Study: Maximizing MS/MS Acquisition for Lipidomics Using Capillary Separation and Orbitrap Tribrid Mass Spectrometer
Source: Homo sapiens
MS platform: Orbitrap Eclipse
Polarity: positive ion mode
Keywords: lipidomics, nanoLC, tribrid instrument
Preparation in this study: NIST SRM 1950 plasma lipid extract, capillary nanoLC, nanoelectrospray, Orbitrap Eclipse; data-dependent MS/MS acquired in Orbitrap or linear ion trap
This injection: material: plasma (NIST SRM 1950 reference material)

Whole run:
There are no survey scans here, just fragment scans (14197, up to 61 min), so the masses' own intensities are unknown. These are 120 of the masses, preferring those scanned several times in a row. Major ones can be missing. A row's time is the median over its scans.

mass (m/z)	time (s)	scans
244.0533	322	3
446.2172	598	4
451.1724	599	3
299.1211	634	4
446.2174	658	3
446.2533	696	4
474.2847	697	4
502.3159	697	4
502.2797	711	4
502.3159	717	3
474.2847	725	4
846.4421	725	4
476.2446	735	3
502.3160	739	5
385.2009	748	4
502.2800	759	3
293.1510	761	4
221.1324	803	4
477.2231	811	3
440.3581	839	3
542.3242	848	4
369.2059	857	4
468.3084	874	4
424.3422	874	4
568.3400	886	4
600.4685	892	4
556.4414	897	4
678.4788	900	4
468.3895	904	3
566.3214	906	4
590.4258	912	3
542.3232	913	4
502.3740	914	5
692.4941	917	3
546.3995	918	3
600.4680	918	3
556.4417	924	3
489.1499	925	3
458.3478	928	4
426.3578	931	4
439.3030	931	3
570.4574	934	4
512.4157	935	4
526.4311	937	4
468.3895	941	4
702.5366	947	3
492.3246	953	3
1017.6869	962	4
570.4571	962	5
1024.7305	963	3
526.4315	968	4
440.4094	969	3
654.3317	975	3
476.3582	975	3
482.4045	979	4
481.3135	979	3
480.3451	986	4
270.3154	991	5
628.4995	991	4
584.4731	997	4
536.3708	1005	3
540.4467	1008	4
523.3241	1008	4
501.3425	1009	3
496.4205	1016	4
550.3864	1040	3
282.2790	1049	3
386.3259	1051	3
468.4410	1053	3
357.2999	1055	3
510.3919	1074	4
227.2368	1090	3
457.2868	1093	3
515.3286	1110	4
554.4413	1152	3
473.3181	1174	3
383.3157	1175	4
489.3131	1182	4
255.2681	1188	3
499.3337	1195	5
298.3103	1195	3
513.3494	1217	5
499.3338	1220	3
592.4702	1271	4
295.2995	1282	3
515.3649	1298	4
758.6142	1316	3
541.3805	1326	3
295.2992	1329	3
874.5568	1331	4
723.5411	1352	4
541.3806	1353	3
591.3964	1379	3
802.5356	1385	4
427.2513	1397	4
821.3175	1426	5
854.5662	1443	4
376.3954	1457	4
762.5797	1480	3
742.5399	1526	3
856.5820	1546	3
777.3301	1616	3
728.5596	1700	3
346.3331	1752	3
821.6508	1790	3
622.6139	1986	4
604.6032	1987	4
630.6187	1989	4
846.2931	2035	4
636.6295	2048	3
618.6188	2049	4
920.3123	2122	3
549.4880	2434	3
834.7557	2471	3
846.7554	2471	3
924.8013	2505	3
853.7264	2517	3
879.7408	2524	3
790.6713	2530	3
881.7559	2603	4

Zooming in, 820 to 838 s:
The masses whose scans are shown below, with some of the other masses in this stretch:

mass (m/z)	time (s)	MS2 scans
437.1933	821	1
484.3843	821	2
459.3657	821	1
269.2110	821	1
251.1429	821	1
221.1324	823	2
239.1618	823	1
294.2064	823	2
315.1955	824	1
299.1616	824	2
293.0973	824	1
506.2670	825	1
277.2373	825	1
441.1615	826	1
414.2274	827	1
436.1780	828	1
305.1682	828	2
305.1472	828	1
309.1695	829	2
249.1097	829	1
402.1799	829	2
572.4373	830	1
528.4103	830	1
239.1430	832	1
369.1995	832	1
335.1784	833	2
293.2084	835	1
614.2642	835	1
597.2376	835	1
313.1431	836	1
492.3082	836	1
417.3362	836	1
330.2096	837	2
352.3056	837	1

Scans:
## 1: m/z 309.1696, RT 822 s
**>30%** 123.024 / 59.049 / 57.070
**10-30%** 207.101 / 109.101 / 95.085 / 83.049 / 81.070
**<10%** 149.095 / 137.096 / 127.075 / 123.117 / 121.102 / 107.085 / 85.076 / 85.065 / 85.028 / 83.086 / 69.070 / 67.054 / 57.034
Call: Ion formula probably C17H25O5+.
Fragment ions:
m/z 207.101 C12H15O3+
m/z 149.095 C10H13O+
m/z 137.096 C9H13O+
m/z 127.075 C7H11O2+
m/z 123.117 C9H15+
m/z 121.102 C9H13+
m/z 109.101 C8H13+
m/z 107.085 C8H11+
m/z 95.085 C7H11+
m/z 85.065 C5H9O+
m/z 85.028 C4H5O2+
m/z 83.086 C6H11+
m/z 83.049 C5H7O+
m/z 81.070 C6H9+
m/z 69.070 C5H9+
m/z 67.054 C5H7+
m/z 59.049 C3H7O+
m/z 57.070 C4H9+
m/z 57.034 C3H5O+

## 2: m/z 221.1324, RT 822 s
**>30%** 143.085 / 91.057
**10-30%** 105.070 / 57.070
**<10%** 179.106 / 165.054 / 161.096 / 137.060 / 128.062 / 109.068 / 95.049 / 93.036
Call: Ion formula probably C17H17+. This spectrum alone may not be enough to confirm it. Some main peaks are unassigned, so the spectrum may be mixed.

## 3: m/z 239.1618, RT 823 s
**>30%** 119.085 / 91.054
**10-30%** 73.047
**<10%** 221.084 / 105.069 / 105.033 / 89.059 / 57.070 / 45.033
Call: By mass alone: 119.085 C9H11+, 57.070 C4H9+.

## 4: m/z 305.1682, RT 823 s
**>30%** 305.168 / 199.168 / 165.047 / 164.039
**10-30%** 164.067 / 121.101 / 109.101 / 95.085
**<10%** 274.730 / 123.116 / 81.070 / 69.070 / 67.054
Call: By mass alone: 123.116 C9H15+, 121.101 C9H13+, 109.101 C8H13+, 95.085 C7H11+, 81.070 C6H9+, 67.054 C5H7+.

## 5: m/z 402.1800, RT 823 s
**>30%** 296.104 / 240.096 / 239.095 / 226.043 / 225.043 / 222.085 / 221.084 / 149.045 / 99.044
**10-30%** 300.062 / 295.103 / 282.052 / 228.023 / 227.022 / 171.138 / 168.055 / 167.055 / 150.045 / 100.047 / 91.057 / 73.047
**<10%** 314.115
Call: By mass alone: 171.138 C10H19O2+, 168.055 C10H6N3+, 99.044 C5H7O2+.

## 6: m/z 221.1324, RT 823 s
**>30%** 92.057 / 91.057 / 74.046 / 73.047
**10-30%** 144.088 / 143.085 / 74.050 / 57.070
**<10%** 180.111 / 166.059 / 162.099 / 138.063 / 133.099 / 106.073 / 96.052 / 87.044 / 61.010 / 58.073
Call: Ion formula probably C17H17+. This spectrum alone may not be enough to confirm it. Some main peaks are unassigned, so the spectrum may be mixed.

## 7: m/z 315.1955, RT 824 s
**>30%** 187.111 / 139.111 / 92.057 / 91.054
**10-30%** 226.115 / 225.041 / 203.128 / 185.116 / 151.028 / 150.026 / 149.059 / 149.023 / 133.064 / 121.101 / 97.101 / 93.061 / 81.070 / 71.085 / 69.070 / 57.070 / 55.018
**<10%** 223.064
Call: Ion formula C20H27O3+; adduct and structure open.
Fragment ions:
m/z 187.111 C13H15O+
m/z 185.116 C10H17O3+
m/z 149.059 C9H9O2+
m/z 149.023 C8H5O3+
m/z 139.111 C9H15O+
m/z 133.064 C9H9O+
m/z 121.101 C9H13+
m/z 97.101 C7H13+
m/z 91.054 C7H7+
m/z 81.070 C6H9+
m/z 71.085 C5H11+
m/z 69.070 C5H9+
m/z 57.070 C4H9+
m/z 55.018 C3H3O+

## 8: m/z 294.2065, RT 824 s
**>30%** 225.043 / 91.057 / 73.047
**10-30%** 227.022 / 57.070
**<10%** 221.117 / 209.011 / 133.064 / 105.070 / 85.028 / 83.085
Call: Ion formula probably C17H28NO3+. Some main peaks are unassigned, so the spectrum may be mixed.

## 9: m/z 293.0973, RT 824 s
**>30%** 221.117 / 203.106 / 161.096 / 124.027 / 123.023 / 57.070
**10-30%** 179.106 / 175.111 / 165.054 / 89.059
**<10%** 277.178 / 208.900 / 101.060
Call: Ion formula C19H14FO2+; adduct and structure open. A better scan would help confirm this. Some main peaks are unassigned, so the spectrum may be mixed.

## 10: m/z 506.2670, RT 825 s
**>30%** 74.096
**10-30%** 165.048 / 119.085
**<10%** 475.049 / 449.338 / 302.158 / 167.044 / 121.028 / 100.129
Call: By mass alone: 119.085 C9H11+, 74.096 C4H12N+.

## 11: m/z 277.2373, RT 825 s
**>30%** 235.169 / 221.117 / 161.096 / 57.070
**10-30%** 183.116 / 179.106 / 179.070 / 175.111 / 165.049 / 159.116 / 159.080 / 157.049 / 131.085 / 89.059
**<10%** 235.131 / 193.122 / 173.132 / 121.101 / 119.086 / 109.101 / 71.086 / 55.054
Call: Ion formula probably C15H33O4+. Some main peaks are unassigned, so the spectrum may be mixed.

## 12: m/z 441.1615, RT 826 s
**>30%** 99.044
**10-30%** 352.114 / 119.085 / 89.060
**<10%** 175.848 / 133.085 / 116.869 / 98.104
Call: By mass alone: 119.085 C9H11+, 99.044 C5H7O2+, 89.060 C4H9O2+. Ranked ion formulas (unconfirmed): C18H25N4O9+, score 0.30; C17H29O13+, score 0.18.

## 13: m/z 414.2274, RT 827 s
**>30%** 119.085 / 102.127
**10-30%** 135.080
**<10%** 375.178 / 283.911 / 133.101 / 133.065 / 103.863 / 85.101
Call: Ion formula C24H32NO5+; adduct and structure open. A better scan would help confirm this.
Fragment ions:
m/z 135.080 C9H11O+
m/z 133.065 C9H9O+
m/z 119.085 C9H11+
m/z 85.101 C6H13+

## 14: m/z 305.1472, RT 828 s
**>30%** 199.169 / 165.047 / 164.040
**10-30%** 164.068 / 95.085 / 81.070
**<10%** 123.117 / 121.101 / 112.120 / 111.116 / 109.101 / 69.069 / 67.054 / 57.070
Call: Ion formula probably C14H22N2NaO4+. This ion alone may not settle the call. Some main peaks are unassigned, so the spectrum may be mixed.

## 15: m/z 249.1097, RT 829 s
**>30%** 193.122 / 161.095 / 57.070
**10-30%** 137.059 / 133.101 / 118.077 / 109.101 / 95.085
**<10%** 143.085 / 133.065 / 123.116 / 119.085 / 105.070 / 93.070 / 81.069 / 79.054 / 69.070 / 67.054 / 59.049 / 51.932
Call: C12H18NaO4+; most likely C12H18O4 as [M+Na]+. No structure assigned. This ion alone may not settle the call.
Fragment ions:
m/z 161.095 C11H13O+
m/z 143.085 C11H11+
m/z 137.059 C8H9O2+
m/z 133.101 C10H13+
m/z 133.065 C9H9O+
m/z 123.116 C9H15+
m/z 119.085 C9H11+
m/z 118.077 C9H10+•
m/z 109.101 C8H13+
m/z 105.070 C8H9+
m/z 95.085 C7H11+
m/z 93.070 C7H9+
m/z 81.069 C6H9+
m/z 79.054 C6H7+
m/z 69.070 C5H9+
m/z 67.054 C5H7+
m/z 59.049 C3H7O+
m/z 57.070 C4H9+

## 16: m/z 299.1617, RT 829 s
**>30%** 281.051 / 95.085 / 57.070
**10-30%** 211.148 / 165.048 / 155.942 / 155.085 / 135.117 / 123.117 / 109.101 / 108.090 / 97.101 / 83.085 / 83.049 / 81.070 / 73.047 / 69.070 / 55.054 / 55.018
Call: Likely siloxane background ion.

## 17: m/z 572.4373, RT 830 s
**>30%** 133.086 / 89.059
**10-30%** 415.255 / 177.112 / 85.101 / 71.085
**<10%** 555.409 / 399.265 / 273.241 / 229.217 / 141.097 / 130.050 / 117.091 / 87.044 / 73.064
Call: [M+NH4]+ of C28H58O10; a weak lead is CCCCCCCCCCOCCOCCOCCOCCOCCOCCOCCOCCOCCO or something close to it.
Fragment ions:
m/z 555.409 C28H59O10+ loss of NH3
m/z 273.241 C16H33O3+
m/z 177.112 C8H17O4+
m/z 133.086 C6H13O3+
m/z 117.091 C6H13O2+
m/z 89.059 C4H9O2+
m/z 87.044 C4H7O2+
m/z 85.101 C6H13+
m/z 73.064 C4H9O+
m/z 71.085 C5H11+

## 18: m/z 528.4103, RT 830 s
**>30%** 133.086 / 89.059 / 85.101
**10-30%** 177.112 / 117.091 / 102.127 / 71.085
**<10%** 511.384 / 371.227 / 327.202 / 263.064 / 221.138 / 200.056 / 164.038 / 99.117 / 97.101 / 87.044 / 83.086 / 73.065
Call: Ion formula C26H58NO9+; adduct and structure open. Likely class: Organooxygen compounds.
Fragment ions:
m/z 511.384 C26H55O9+ loss of NH3
m/z 371.227 C16H35O9+
m/z 327.202 C14H31O8+
m/z 221.138 C10H21O5+
m/z 177.112 C8H17O4+
m/z 133.086 C6H13O3+
m/z 117.091 C6H13O2+
m/z 99.117 C7H15+
m/z 97.101 C7H13+
m/z 89.059 C4H9O2+
m/z 87.044 C4H7O2+
m/z 85.101 C6H13+
m/z 83.086 C6H11+
m/z 73.065 C4H9O+
m/z 71.085 C5H11+

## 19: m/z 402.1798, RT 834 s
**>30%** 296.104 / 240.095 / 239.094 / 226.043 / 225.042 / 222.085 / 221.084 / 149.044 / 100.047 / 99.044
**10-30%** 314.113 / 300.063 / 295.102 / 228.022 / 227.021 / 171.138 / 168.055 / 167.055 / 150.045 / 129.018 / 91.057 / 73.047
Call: By mass alone: 171.138 C10H19O2+, 149.044 C5H9O5+, 99.044 C5H7O2+.

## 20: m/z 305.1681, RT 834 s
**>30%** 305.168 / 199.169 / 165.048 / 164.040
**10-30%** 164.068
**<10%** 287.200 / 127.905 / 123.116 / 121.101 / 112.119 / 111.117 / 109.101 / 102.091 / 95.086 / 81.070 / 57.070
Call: By mass alone: 123.116 C9H15+, 121.101 C9H13+, 109.101 C8H13+, 95.086 C7H11+, 81.070 C6H9+, 57.070 C4H9+.

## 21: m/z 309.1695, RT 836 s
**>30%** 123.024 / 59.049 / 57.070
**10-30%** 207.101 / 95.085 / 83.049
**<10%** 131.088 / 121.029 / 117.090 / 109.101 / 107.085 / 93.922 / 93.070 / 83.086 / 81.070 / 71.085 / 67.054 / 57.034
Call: Ion formula probably C17H25O5+.
Fragment ions:
m/z 207.101 C12H15O3+
m/z 121.029 C7H5O2+
m/z 117.090 C6H13O2+
m/z 109.101 C8H13+
m/z 107.085 C8H11+
m/z 95.085 C7H11+
m/z 93.070 C7H9+
m/z 83.086 C6H11+
m/z 83.049 C5H7O+
m/z 81.070 C6H9+
m/z 71.085 C5H11+
m/z 67.054 C5H7+
m/z 59.049 C3H7O+
m/z 57.070 C4H9+
m/z 57.034 C3H5O+

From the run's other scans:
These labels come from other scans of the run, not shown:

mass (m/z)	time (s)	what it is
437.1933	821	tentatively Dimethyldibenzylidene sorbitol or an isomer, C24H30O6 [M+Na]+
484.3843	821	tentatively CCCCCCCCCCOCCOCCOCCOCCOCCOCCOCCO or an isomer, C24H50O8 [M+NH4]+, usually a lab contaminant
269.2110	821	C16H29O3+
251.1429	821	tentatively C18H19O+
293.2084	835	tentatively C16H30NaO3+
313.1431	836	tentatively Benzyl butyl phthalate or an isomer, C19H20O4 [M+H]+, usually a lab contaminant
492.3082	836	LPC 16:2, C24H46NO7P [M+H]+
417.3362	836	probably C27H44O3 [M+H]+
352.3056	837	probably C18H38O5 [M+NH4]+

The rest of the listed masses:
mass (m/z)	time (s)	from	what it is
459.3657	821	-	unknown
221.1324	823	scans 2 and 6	tentatively C17H17+ (the spectrum may be mixed)
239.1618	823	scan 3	unknown
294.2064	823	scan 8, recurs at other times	tentatively C17H28NO3+ (the spectrum may be mixed) (perhaps background, or a peak's tail)
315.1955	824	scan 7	C20H27O3+
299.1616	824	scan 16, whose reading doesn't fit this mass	unknown
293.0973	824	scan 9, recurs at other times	probably C19H14FO2+ (the spectrum may be mixed) (perhaps background, or a peak's tail)
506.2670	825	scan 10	unknown
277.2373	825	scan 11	tentatively C15H33O4+ (the spectrum may be mixed)
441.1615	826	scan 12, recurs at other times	unknown (perhaps background, or a peak's tail)
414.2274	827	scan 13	probably C24H32NO5+
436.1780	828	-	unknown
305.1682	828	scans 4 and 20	unknown
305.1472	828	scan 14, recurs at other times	tentatively C14H22N2NaO4+ (the spectrum may be mixed) (perhaps background, or a peak's tail)
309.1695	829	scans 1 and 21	tentatively C17H25O5+
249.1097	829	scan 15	probably C12H18O4 [M+Na]+
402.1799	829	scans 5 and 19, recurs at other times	unknown (perhaps background, or a peak's tail)
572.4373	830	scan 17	tentatively CCCCCCCCCCOCCOCCOCCOCCOCCOCCOCCOCCOCCO or an isomer, C28H58O10 [M+NH4]+, usually a lab contaminant
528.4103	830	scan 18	C26H58NO9+
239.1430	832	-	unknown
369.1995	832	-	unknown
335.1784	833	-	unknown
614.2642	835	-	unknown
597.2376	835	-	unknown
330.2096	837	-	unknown